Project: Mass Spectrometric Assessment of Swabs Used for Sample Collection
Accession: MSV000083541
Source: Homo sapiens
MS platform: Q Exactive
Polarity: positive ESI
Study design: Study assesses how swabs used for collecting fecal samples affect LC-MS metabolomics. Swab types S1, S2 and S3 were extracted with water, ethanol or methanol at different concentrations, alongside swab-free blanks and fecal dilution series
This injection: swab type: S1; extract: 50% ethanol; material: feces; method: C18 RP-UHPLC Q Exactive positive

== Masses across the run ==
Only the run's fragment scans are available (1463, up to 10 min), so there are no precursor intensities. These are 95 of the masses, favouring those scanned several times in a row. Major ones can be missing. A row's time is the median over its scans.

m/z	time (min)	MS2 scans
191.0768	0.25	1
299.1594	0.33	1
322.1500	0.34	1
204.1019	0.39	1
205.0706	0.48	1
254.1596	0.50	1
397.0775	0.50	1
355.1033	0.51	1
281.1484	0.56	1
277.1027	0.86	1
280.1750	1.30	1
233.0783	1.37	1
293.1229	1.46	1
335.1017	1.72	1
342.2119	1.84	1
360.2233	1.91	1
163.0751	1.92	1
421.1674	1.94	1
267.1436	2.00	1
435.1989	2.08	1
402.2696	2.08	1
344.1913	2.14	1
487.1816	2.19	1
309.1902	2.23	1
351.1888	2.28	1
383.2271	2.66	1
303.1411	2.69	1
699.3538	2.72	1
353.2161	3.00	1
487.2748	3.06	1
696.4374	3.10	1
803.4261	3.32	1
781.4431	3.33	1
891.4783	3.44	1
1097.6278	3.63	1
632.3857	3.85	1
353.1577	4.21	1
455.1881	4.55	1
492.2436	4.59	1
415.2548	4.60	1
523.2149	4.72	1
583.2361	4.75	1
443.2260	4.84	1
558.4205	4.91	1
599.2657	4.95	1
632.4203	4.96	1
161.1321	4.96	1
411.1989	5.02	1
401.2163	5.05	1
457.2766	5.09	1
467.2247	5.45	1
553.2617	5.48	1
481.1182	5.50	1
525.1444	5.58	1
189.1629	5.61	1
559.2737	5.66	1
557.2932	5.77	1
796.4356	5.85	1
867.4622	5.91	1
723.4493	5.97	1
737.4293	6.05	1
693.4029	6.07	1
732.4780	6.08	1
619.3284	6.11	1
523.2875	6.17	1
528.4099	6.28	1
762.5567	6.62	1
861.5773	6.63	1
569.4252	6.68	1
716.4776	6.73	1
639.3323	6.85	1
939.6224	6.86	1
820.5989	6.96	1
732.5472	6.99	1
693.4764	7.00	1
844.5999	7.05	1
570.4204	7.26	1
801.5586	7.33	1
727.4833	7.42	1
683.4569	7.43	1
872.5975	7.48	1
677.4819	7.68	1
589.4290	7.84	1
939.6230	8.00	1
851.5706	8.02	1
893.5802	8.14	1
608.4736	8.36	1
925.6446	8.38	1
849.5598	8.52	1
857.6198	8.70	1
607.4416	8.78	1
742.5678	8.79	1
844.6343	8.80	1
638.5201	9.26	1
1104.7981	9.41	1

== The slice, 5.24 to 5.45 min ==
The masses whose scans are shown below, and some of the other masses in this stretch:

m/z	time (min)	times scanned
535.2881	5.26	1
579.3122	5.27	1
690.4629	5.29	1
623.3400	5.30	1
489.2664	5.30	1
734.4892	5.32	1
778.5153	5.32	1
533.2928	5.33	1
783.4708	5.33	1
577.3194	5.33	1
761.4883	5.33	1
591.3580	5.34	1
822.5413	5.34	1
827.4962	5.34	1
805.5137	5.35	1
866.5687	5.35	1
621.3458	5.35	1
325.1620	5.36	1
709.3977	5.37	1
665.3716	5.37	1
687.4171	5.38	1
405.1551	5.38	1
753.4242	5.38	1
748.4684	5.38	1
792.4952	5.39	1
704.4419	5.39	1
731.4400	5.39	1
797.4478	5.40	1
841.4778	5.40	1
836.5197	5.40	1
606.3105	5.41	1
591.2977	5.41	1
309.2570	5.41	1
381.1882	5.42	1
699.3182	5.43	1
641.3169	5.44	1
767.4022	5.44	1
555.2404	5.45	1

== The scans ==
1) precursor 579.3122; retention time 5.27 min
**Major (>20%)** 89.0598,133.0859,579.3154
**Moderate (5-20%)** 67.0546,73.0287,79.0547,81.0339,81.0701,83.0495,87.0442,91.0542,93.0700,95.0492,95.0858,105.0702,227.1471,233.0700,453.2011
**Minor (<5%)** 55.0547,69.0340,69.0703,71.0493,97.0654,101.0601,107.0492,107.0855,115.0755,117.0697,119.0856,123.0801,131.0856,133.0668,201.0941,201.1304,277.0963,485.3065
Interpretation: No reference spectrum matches. No formula scored well. Small ions: 131.0856 C10H11+, 119.0856 C9H11+, 117.0697 C9H9+, 115.0755 C6H11O2+, 107.0855 C8H11+, 107.0492 C7H7O+, 105.0702 C8H9+, 101.0601 C5H9O2+, 97.0654 C6H9O+, 95.0858 C7H11+, 95.0492 C6H7O+, 93.0700 C7H9+, 91.0542 C7H7+, 89.0598 C4H9O2+, 87.0442 C4H7O2+, 83.0495 C5H7O+, 81.0701 C6H9+, 81.0339 C5H5O+, 79.0547 C6H7+, 73.0287 C3H5O2+, 71.0493 C4H7O+, 69.0703 C5H9+, 69.0340 C4H5O+, 67.0546 C5H7+, 55.0547 C4H7+. Commonly read as 89.0598 (polyethylene glycol unit), though other structures fit.

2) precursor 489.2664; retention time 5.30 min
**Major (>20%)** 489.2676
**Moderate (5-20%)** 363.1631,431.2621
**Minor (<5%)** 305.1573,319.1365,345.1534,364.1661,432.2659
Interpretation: Ion C22H42NaO10+, likely [M+Na]+ of C22H42O10; structure open. Confidence 0.99.
Peak formulas, by exact mass: 305.1573: C12H26NaO7+ | 319.1365: C12H24NaO8+ | 345.1534: C14H26NaO8+ | 363.1631: C14H28NaO9+ | 431.2621: C20H40NaO8+ (C2H2O2 lost) | 489.2676: C22H42NaO10+ precursor
Ranked candidates for C22H42O10 [M+Na]+: CCCCCCCC(=O)OCCOCCOCCOCCOCCOCCOCC(=O)O: 43% | CCCCC(CC)C(=O)OCCOCCOCCOCCOCCOCCOCC(=O)O: 28% | not listed: 29%

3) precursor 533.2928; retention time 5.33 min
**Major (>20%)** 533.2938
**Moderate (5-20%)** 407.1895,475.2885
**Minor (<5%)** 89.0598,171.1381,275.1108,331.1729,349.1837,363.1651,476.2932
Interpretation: Ion C24H46NaO11+, likely [M+Na]+ of C24H46O11; structure open. Confidence 0.98.
Peak formulas, by exact mass: 89.0598: C4H9O2+ | 171.1381: C10H19O2+ | 275.1108: C10H20NaO7+ | 331.1729: C14H28NaO7+ | 349.1837: C14H30NaO8+ | 363.1651: C16H27O9+ | 407.1895: C16H32NaO10+ | 475.2885: C22H44NaO9+ (C2H2O2 lost) | 533.2938: C24H46NaO11+ precursor
Ranked candidates for C24H46O11 [M+Na]+: CCCCCCCC(=O)OCCOCCOCCOCCOCCOCCOCCOCC(=O)O: 42% | CCCCC(CC)C(=O)OCCOCCOCCOCCOCCOCCOCCOCC(=O)O: 28% | not listed: 30%

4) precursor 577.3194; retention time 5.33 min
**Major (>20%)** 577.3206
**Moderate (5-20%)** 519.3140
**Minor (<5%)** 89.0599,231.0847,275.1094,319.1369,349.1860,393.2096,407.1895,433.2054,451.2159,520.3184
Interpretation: Ion C26H50NaO12+, likely [M+Na]+ of C26H50O12; structure open. Confidence 0.99. Likely class: Carboxylic acids and derivatives.
Peak formulas, by exact mass: 89.0599: C4H9O2+ | 231.0847: C8H16NaO6+ | 275.1094: C10H20NaO7+ | 319.1369: C12H24NaO8+ | 349.1860: C16H29O8+ | 393.2096: C16H34NaO9+ | 407.1895: C16H32NaO10+ | 433.2054: C18H34NaO10+ | 451.2159: C18H36NaO11+ | 519.3140: C24H48NaO10+ (C2H2O2 lost) | 577.3206: C26H50NaO12+ precursor
Ranked candidates for C26H50O12 [M+Na]+: CCCCCCCC(=O)OCCOCCOCCOCCOCCOCCOCCOCCOCC(=O)O: 34% | CCCCC(CC)C(=O)OCCOCCOCCOCCOCCOCCOCCOCCOCC(=O)O: 28% | not listed: 38%

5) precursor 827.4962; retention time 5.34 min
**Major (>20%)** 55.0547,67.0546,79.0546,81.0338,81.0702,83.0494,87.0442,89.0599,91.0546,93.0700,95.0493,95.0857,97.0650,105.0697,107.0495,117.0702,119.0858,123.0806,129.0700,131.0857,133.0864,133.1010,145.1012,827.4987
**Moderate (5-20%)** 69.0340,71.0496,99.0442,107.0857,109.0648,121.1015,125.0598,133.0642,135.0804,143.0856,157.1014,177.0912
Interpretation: Tentatively CCCCCCCC(=O)OCCOCCOCCOCCOCCOCCOCCOCCOCCOCCOCCOCCOCCOCCOCCO (C38H76O17, [M+Na]+). This ion alone may not settle the call. Confidence 0.69.
Peak formulas, by exact mass: 55.0547: C4H7+ | 67.0546: C5H7+ | 69.0340: C4H5O+ | 71.0496: C4H7O+ | 79.0546: C6H7+ | 81.0338: C5H5O+ | 81.0702: C6H9+ | 83.0494: C5H7O+ | 87.0442: C4H7O2+ | 89.0599: C4H9O2+ | 91.0546: C7H7+ | 93.0700: C7H9+ | 95.0493: C6H7O+ | 95.0857: C7H11+ | 97.0650: C6H9O+ | 99.0442: C5H7O2+ | 105.0697: C8H9+ | 107.0495: C7H7O+ | 107.0857: C8H11+ | 109.0648: C7H9O+ | 117.0702: C9H9+ | 119.0858: C9H11+ | 121.1015: C9H13+ | 123.0806: C8H11O+ | 125.0598: C7H9O2+ | 129.0700: C10H9+ | 131.0857: C10H11+ | 133.0642: C9H9O+ | 135.0804: C9H11O+ | 143.0856: C11H11+ | 145.1012: C11H13+ | 157.1014: C12H13+ | 177.0912: C11H13O2+ | 827.4987: C38H76NaO17+ precursor

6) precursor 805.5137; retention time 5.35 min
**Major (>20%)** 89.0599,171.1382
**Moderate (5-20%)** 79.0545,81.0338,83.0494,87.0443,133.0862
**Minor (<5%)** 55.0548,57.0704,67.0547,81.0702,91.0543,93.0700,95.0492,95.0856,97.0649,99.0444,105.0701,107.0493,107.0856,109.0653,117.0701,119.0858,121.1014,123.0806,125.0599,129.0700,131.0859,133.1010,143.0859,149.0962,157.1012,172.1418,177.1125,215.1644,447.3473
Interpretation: Comes out with scan 5, and the two masses fit one molecule, C38H76O17, as [M+Na]+ there and [M+H]+ here. That would make the ion C38H77O17+.
Peak formulas, by exact mass: 57.0704: C4H9+ | 79.0545: C6H7+ | 81.0338: C5H5O+ | 83.0494: C5H7O+ | 87.0443: C4H7O2+ | 89.0599: C4H9O2+ | 91.0543: C7H7+ | 95.0492: C6H7O+ | 105.0701: C8H9+ | 131.0859: C10H11+ | 171.1382: C10H19O2+

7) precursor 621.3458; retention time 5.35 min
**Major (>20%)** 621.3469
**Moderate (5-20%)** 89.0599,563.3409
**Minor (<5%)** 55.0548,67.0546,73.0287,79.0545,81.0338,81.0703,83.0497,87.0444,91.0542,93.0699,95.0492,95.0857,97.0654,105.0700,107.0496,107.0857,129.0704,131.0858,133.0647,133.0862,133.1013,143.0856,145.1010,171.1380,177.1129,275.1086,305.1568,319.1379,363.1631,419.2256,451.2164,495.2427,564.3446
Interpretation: Ion C28H54NaO13+, likely [M+Na]+ of C28H54O13; structure open. Confidence 0.95.
Peak formulas, by exact mass: 55.0548: C4H7+ | 67.0546: C5H7+ | 73.0287: C3H5O2+ | 79.0545: C6H7+ | 81.0338: C5H5O+ | 81.0703: C6H9+ | 83.0497: C5H7O+ | 87.0444: C4H7O2+ | 89.0599: C4H9O2+ | 91.0542: C7H7+ | 93.0699: C7H9+ | 95.0492: C6H7O+ | 95.0857: C7H11+ | 97.0654: C6H9O+ | 105.0700: C8H9+ | 107.0496: C7H7O+ | 107.0857: C8H11+ | 129.0704: C10H9+ | 131.0858: C10H11+ | 133.0647: C9H9O+ | 143.0856: C11H11+ | 145.1010: C11H13+ | 171.1380: C10H19O2+ | 305.1568: C12H26NaO7+ | 319.1379: C14H23O8+ | 363.1631: C14H28NaO9+ | 419.2256: C18H36NaO9+ | 563.3409: C26H52NaO11+ (C2H2O2 lost) | 621.3469: C28H54NaO13+ precursor
Ranked candidates for C28H54O13 [M+Na]+: CCCCCCCC(=O)OCCOCCOCCOCCOCCOCCOCCOCCOCCOCC(=O)O: 28% | CCCCC(CC)C(=O)OCCOCCOCCOCCOCCOCCOCCOCCOCCOCC(=O)O: 18% | not listed: 54%

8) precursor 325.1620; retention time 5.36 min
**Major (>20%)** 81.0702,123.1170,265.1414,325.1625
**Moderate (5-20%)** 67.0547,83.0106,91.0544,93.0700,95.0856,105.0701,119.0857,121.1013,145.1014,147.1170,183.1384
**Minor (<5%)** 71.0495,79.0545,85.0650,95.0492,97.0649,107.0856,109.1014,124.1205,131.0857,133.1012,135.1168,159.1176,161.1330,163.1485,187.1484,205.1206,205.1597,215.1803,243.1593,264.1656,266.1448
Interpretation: Ion C15H26NaO6+, likely [M+Na]+ of C15H26O6; structure open. Confidence 0.96.
Peak formulas, by exact mass: 67.0547: C5H7+ | 79.0545: C6H7+ | 81.0702: C6H9+ | 83.0106: C2H4NaO2+ | 91.0544: C7H7+ | 93.0700: C7H9+ | 95.0856: C7H11+ | 105.0701: C8H9+ | 107.0856: C8H11+ | 119.0857: C9H11+ | 121.1013: C9H13+ | 123.1170: C9H15+ | 131.0857: C10H11+ | 145.1014: C11H13+ | 147.1170: C11H15+ | 183.1384: C11H19O2+ | 187.1484: C14H19+ | 243.1593: C13H23O4+ (C2H3NaO2 lost) | 265.1414: C13H22NaO4+ (C2H4O2 lost) | 325.1625: C15H26NaO6+ precursor
Ranked candidates for C15H26O6 [M+Na]+: (3,6-diacetyloxy-2,4-dimethylheptyl) acetate, CC(=O)OCC(C)C(OC(C)=O)C(C)CC(C)OC(C)=O: 5% | [(3R,4S,6R)-4,6-diacetyloxy-7-methyloctan-3-yl] acetate, CCC(OC(C)=O)C(CC(OC(C)=O)C(C)C)OC(C)=O: 4% | CCCCCC(OC(C)=O)C(CCOC(C)=O)OC(C)=O (in silico): 3% | not listed: 88%

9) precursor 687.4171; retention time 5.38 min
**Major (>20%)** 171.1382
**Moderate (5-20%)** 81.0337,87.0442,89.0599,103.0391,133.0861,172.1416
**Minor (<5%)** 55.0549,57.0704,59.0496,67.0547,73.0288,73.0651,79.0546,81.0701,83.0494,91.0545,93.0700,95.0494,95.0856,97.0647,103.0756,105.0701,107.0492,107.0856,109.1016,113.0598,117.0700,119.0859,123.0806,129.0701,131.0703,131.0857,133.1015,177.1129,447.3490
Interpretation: Ion formula C32H63O15+; adduct and structure open. Confidence 0.96. Likely class: Carboxylic acids and derivatives.
Peak formulas, by exact mass: 81.0337: C5H5O+ | 87.0442: C4H7O2+ | 89.0599: C4H9O2+ | 103.0391: C4H7O3+ | 171.1382: C10H19O2+

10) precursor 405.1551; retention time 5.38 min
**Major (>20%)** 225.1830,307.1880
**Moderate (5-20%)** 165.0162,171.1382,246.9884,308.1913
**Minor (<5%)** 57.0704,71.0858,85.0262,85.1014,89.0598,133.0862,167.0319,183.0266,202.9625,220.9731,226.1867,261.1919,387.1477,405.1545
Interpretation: Ion C16H30NaO8S+, likely [M+Na]+ of C16H30O8S; structure open. Confidence 0.97.
Peak formulas, by exact mass: 57.0704: C4H9+ | 171.1382: C10H19O2+ | 202.9625: C4H4NaO6S+ | 225.1830: C12H26NaO2+ | 246.9884: C6H8NaO7S+ | 307.1880: C16H28NaO4+ (H2O4S lost) | 405.1545: C16H30NaO8S+ precursor
Ranked candidates for C16H30O8S [M+Na]+: 4-(2-decoxyethoxy)-4-oxo-3-sulfobutanoic acid, CCCCCCCCCCOCCOC(=O)C(CC(=O)O)S(=O)(=O)O: 24% | CCCCCCCCCCOCCOC(=O)CC(C(=O)O)S(=O)(=O)O (in silico): 13% | not listed: 63%

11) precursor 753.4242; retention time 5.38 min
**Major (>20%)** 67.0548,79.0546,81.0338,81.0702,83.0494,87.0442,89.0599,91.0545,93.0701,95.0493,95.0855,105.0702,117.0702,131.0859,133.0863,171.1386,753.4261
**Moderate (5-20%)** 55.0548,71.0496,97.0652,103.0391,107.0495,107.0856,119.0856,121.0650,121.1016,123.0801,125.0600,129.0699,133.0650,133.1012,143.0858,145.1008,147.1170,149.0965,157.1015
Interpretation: Ion C34H66NaO16+, likely [M+Na]+ of C34H66O16; structure open. This ion alone may not settle the call. Confidence 0.92.
Peak formulas, by exact mass: 55.0548: C4H7+ | 67.0548: C5H7+ | 71.0496: C4H7O+ | 79.0546: C6H7+ | 81.0338: C5H5O+ | 81.0702: C6H9+ | 83.0494: C5H7O+ | 87.0442: C4H7O2+ | 89.0599: C4H9O2+ | 91.0545: C7H7+ | 93.0701: C7H9+ | 95.0493: C6H7O+ | 95.0855: C7H11+ | 97.0652: C6H9O+ | 103.0391: C4H7O3+ | 105.0702: C8H9+ | 107.0495: C7H7O+ | 107.0856: C8H11+ | 117.0702: C9H9+ | 119.0856: C9H11+ | 121.0650: C8H9O+ | 121.1016: C9H13+ | 123.0801: C8H11O+ | 125.0600: C7H9O2+ | 129.0699: C10H9+ | 131.0859: C10H11+ | 133.0650: C9H9O+ | 143.0858: C11H11+ | 145.1008: C11H13+ | 147.1170: C11H15+ | 149.0965: C10H13O+ | 157.1015: C12H13+ | 171.1386: C10H19O2+ | 753.4261: C34H66NaO16+ precursor

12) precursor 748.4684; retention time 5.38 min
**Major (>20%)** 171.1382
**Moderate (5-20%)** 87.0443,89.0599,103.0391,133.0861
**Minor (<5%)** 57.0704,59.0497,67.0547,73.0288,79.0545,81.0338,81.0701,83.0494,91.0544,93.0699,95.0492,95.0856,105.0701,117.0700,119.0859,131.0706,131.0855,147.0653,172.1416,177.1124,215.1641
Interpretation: Appears at about the same time as scan 11, and the two masses fit one molecule, C34H66O16, as [M+Na]+ there and [M+NH4]+ here. So this ion is probably C34H70NO16+.
Peak formulas, by exact mass: 81.0338: C5H5O+ | 87.0443: C4H7O2+ | 89.0599: C4H9O2+ | 103.0391: C4H7O3+ | 171.1382: C10H19O2+
Ranked candidates for C34H66O16 [M+NH4]+: CCCCCCCC(=O)OCCOCCOCCOCCOCCOCCOCCOCCOCCOCCOCCOCCOCC(=O)O: 46% | not listed: 54%

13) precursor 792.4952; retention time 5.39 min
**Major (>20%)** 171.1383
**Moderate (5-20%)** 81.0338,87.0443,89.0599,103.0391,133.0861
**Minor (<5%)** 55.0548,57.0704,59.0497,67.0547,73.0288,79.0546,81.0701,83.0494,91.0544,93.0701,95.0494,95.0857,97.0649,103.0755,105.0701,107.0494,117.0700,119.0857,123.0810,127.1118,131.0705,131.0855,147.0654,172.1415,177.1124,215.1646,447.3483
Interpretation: Ion C36H74NO17+, likely [M+NH4]+ of C36H70O17; structure open. Confidence 0.98.
Peak formulas, by exact mass: 57.0704: C4H9+ | 81.0338: C5H5O+ | 87.0443: C4H7O2+ | 89.0599: C4H9O2+ | 103.0391: C4H7O3+ | 171.1383: C10H19O2+
Ranked candidates for C36H70O17 [M+NH4]+: CCCCCCCC(=O)OCCOCCOCCOCCOCCOCCOCCOCCOCCOCCOCCOCCOCCOCC(=O)O (in silico): 10% | CC(C)(C)OC(=O)COCCOCCOCCOCCOCCOCCOCCOCCOCCOCCOCCOCCOCC(=O)OC(C)(C)C: 6% | not listed: 84%

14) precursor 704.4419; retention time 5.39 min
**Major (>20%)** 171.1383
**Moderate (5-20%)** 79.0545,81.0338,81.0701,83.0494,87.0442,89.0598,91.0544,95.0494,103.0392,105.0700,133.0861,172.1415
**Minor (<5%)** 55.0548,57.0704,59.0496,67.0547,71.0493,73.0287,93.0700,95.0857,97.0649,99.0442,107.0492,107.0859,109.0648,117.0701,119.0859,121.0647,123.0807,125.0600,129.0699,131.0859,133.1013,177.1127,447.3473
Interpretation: Tentatively CCCCCCCC(=O)OCCOCCOCCOCCOCCOCCOCCOCCOCCOCCOCCOCC(=O)O (C32H62O15, [M+NH4]+). Confidence 0.50. Likely class: Carboxylic acids and derivatives.
Peak formulas, by exact mass: 67.0547: C5H7+ | 79.0545: C6H7+ | 81.0338: C5H5O+ | 81.0701: C6H9+ | 83.0494: C5H7O+ | 87.0442: C4H7O2+ | 89.0598: C4H9O2+ | 91.0544: C7H7+ | 93.0700: C7H9+ | 95.0494: C6H7O+ | 103.0392: C4H7O3+ | 105.0700: C8H9+ | 131.0859: C10H11+ | 171.1383: C10H19O2+
Ranked candidates for C32H62O15 [M+NH4]+: CCCCCCCC(=O)OCCOCCOCCOCCOCCOCCOCCOCCOCCOCCOCCOCC(=O)O: 50% | CCCCCCCC(=O)OCCOC(=O)COCCOCCOCCOCCOCCOCCOCCOCCOCCOCCO (in silico): 3% | not listed: 47%

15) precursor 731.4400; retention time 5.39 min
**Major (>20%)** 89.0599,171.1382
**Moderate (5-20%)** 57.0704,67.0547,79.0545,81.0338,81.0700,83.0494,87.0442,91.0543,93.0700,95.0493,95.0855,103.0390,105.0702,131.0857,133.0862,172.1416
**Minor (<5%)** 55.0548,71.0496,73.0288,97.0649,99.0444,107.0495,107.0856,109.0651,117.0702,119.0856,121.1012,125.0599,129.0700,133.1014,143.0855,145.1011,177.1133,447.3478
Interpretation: Appears at about the same time as scan 11, and together they fit one molecule, C34H66O16, as [M+Na]+ there and [M+H]+ here. The ion is then C34H67O16+.
Peak formulas, by exact mass: 57.0704: C4H9+ | 67.0547: C5H7+ | 79.0545: C6H7+ | 81.0338: C5H5O+ | 81.0700: C6H9+ | 83.0494: C5H7O+ | 87.0442: C4H7O2+ | 89.0599: C4H9O2+ | 91.0543: C7H7+ | 93.0700: C7H9+ | 95.0493: C6H7O+ | 95.0855: C7H11+ | 97.0649: C6H9O+ | 103.0390: C4H7O3+ | 105.0702: C8H9+ | 117.0702: C9H9+ | 119.0856: C9H11+ | 131.0857: C10H11+ | 171.1382: C10H19O2+

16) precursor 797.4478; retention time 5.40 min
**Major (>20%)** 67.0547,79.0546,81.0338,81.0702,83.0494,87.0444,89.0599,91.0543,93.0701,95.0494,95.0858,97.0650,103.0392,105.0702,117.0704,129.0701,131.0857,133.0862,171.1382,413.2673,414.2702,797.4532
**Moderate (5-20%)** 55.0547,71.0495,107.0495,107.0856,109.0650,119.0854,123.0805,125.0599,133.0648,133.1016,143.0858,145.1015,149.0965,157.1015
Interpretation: Appears at about the same time as scan 13, and together they fit one molecule, C36H70O17, as [M+NH4]+ there and [M+Na]+ here. So this ion is probably C36H70NaO17+.
Peak formulas, by exact mass: 55.0547: C4H7+ | 67.0547: C5H7+ | 71.0495: C4H7O+ | 79.0546: C6H7+ | 81.0338: C5H5O+ | 81.0702: C6H9+ | 83.0494: C5H7O+ | 87.0444: C4H7O2+ | 89.0599: C4H9O2+ | 91.0543: C7H7+ | 93.0701: C7H9+ | 95.0494: C6H7O+ | 95.0858: C7H11+ | 97.0650: C6H9O+ | 103.0392: C4H7O3+ | 105.0702: C8H9+ | 107.0495: C7H7O+ | 107.0856: C8H11+ | 109.0650: C7H9O+ | 117.0704: C9H9+ | 119.0854: C9H11+ | 123.0805: C8H11O+ | 125.0599: C7H9O2+ | 129.0701: C10H9+ | 131.0857: C10H11+ | 133.0648: C9H9O+ | 143.0858: C11H11+ | 145.1015: C11H13+ | 149.0965: C10H13O+ | 157.1015: C12H13+ | 171.1382: C10H19O2+ | 797.4532: C36H70NaO17+ precursor

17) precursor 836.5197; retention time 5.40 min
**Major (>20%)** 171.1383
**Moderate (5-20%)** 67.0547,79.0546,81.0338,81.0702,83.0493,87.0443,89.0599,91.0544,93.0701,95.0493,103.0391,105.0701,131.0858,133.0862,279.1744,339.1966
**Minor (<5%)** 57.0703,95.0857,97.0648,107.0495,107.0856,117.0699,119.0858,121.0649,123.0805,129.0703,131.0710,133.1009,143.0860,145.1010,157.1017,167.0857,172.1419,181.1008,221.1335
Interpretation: Ion C38H78NO18+, likely [M+NH4]+ of C38H74O18; structure open. Confidence 0.90. Likely class: Carboxylic acids and derivatives.
Peak formulas, by exact mass: 57.0703: C4H9+ | 67.0547: C5H7+ | 79.0546: C6H7+ | 81.0338: C5H5O+ | 81.0702: C6H9+ | 83.0493: C5H7O+ | 87.0443: C4H7O2+ | 89.0599: C4H9O2+ | 91.0544: C7H7+ | 93.0701: C7H9+ | 95.0493: C6H7O+ | 103.0391: C4H7O3+ | 105.0701: C8H9+ | 117.0699: C9H9+ | 129.0703: C10H9+ | 131.0858: C10H11+ | 171.1383: C10H19O2+ | 279.1744: C20H23O+ | 339.1966: C22H27O3+
Ranked candidates for C38H74O18 [M+NH4]+: CCCCCCCC(=O)OCCOCCOCCOCCOCCOCCOCCOCCOCCOCCOCCOCCOCCOCCOCC(=O)O (in silico): 9% | CC(C)(C)OC(=O)COCCOCCOCCOCCOCCOCCOCCOCCOCCOCCOCCOCCOCCOCC(=O)OC(C)(C)C: 4% | CCCCC(CC)C(=O)OCCOCCOCCOCCOCCOCCOCCOCCOCCOCCOCCOCCOCCOCCOCC(=O)O (in silico): 3% | not listed: 84%

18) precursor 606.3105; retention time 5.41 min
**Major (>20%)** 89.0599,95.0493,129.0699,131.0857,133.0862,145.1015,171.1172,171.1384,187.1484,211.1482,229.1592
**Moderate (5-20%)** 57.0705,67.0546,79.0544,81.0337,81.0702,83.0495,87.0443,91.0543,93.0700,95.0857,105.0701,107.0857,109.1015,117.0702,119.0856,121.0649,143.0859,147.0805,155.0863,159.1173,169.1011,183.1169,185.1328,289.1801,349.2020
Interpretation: Ion C28H48NO13+, likely [M+NH4]+ of C28H44O13; structure open. Confidence 0.96.
Peak formulas, by exact mass: 57.0705: C4H9+ | 67.0546: C5H7+ | 79.0544: C6H7+ | 81.0337: C5H5O+ | 81.0702: C6H9+ | 83.0495: C5H7O+ | 87.0443: C4H7O2+ | 89.0599: C4H9O2+ | 91.0543: C7H7+ | 93.0700: C7H9+ | 95.0493: C6H7O+ | 95.0857: C7H11+ | 105.0701: C8H9+ | 107.0857: C8H11+ | 109.1015: C8H13+ | 117.0702: C9H9+ | 119.0856: C9H11+ | 121.0649: C8H9O+ | 129.0699: C10H9+ | 131.0857: C10H11+ | 143.0859: C11H11+ | 145.1015: C11H13+ | 147.0805: C10H11O+ | 155.0863: C12H11+ | 159.1173: C12H15+ | 169.1011: C13H13+ | 171.1172: C13H15+ | 171.1384: C10H19O2+ | 183.1169: C14H15+ | 185.1328: C14H17+ | 187.1484: C14H19+ | 211.1482: C16H19+ | 229.1592: C16H21O+ | 289.1801: C18H25O3+ | 349.2020: C20H29O5+

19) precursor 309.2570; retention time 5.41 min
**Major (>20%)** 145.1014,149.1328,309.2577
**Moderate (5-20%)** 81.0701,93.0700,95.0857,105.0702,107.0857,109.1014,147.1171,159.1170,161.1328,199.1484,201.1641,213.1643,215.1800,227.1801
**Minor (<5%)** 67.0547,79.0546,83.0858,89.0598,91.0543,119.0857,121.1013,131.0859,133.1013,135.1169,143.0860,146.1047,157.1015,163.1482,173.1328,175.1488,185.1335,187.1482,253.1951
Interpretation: Ion formula C23H33+; adduct and structure open. Possibly formed in the source. Confidence 0.94.
Peak formulas, by exact mass: 67.0547: C5H7+ | 79.0546: C6H7+ | 81.0701: C6H9+ | 83.0858: C6H11+ | 93.0700: C7H9+ | 95.0857: C7H11+ | 105.0702: C8H9+ | 107.0857: C8H11+ | 109.1014: C8H13+ | 119.0857: C9H11+ | 121.1013: C9H13+ | 131.0859: C10H11+ | 135.1169: C10H15+ | 145.1014: C11H13+ | 147.1171: C11H15+ | 149.1328: C11H17+ | 157.1015: C12H13+ | 159.1170: C12H15+ | 161.1328: C12H17+ | 163.1482: C12H19+ | 173.1328: C13H17+ | 175.1488: C13H19+ | 187.1482: C14H19+ | 199.1484: C15H19+ | 201.1641: C15H21+ | 213.1643: C16H21+ (C7H12 lost) | 215.1800: C16H23+ (C7H10 lost) | 227.1801: C17H23+ (C6H10 lost) | 309.2577: C23H33+ precursor

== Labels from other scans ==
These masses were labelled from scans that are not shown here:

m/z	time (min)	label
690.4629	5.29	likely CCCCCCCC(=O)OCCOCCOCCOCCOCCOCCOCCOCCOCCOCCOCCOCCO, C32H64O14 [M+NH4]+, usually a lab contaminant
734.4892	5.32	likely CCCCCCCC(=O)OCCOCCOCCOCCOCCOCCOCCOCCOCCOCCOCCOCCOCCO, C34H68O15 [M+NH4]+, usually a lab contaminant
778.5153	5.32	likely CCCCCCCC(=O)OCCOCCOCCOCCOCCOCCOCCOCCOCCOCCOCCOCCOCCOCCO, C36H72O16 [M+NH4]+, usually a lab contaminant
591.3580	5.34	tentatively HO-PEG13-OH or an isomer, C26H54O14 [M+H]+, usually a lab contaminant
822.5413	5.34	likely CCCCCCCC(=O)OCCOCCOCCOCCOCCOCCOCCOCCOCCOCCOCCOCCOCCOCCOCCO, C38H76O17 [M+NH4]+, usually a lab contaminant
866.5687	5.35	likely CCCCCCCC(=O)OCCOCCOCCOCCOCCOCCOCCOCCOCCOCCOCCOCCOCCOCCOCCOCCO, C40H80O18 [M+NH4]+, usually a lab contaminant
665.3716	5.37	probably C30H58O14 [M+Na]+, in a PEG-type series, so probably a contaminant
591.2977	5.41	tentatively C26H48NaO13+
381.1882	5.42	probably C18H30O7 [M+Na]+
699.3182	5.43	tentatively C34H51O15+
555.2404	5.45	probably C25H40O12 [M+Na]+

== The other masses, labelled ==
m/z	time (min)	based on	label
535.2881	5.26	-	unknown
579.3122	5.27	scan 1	unknown
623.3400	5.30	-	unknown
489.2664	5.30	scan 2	probably C22H42O10 [M+Na]+, in a PEG-type series, so probably a contaminant
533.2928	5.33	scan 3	probably C24H46O11 [M+Na]+, in a PEG-type series, so probably a contaminant
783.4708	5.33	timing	probably [M+Na]+ of the molecule that gives 778.5153 (C36H72O16), usually a lab contaminant
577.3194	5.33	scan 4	probably C26H50O12 [M+Na]+, in a PEG-type series, so probably a contaminant
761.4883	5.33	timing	probably [M+H]+ of the molecule that gives 778.5153 (C36H72O16), usually a lab contaminant
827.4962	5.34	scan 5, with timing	probably [M+Na]+ of the molecule that gives 822.5413 (C38H76O17), usually a lab contaminant
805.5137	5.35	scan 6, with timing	probably [M+H]+ of the molecule that gives 822.5413 (C38H76O17), usually a lab contaminant
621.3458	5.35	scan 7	probably C28H54O13 [M+Na]+, in a PEG-type series, so probably a contaminant
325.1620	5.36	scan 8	probably C15H26O6 [M+Na]+
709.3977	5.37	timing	probably [M+Na]+ of the molecule that gives 704.4419 (C32H62O15), usually a lab contaminant
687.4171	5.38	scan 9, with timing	probably [M+H]+ of the molecule that gives 704.4419 (C32H62O15), usually a lab contaminant
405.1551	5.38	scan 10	probably C16H30O8S [M+Na]+
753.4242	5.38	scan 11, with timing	probably [M+Na]+ of the molecule that gives 748.4684 (C34H66O16)
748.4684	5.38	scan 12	probably C34H66O16 [M+NH4]+
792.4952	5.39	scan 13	probably C36H70O17 [M+NH4]+
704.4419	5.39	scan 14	tentatively CCCCCCCC(=O)OCCOCCOCCOCCOCCOCCOCCOCCOCCOCCOCCOCC(=O)O, C32H62O15 [M+NH4]+, usually a lab contaminant
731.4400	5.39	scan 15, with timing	probably [M+H]+ of the molecule that gives 748.4684 (C34H66O16)
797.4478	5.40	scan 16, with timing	probably [M+Na]+ of the molecule that gives 792.4952 (C36H70O17)
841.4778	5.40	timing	probably [M+Na]+ of the molecule that gives 836.5197 (C38H74O18)
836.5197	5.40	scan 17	probably C38H74O18 [M+NH4]+
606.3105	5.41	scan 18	probably C28H44O13 [M+NH4]+
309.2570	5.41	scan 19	probably C23H33+
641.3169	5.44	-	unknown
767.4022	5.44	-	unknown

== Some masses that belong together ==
- At 5.32 min, 3 masses probably come from one molecule, likely CCCCCCCC(=O)OCCOCCOCCOCCOCCOCCOCCOCCOCCOCCOCCOCCOCCOCCO (C36H72O16), usually a lab contaminant: 778.5153 [M+NH4]+, 761.4883 [M+H]+ and 783.4708 [M+Na]+.
- At 5.34 min, 3 masses probably come from one molecule, likely CCCCCCCC(=O)OCCOCCOCCOCCOCCOCCOCCOCCOCCOCCOCCOCCOCCOCCOCCO (C38H76O17), usually a lab contaminant: 822.5413 [M+NH4]+, 805.5137 [M+H]+ and 827.4962 [M+Na]+.
- At 5.38 min, 3 masses probably come from one molecule, C34H66O16: 748.4684 [M+NH4]+, 731.4400 [M+H]+ and 753.4242 [M+Na]+.
- At 5.39 min, 2 masses probably come from one molecule, C36H70O17: 792.4952 [M+NH4]+ and 797.4478 [M+Na]+.
- At 5.39 min, 3 masses probably come from one molecule, tentatively CCCCCCCC(=O)OCCOCCOCCOCCOCCOCCOCCOCCOCCOCCOCCOCC(=O)O (C32H62O15), usually a lab contaminant: 704.4419 [M+NH4]+, 687.4171 [M+H]+ and 709.3977 [M+Na]+.
- At 5.40 min, 2 masses probably come from one molecule, C38H74O18: 836.5197 [M+NH4]+ and 841.4778 [M+Na]+.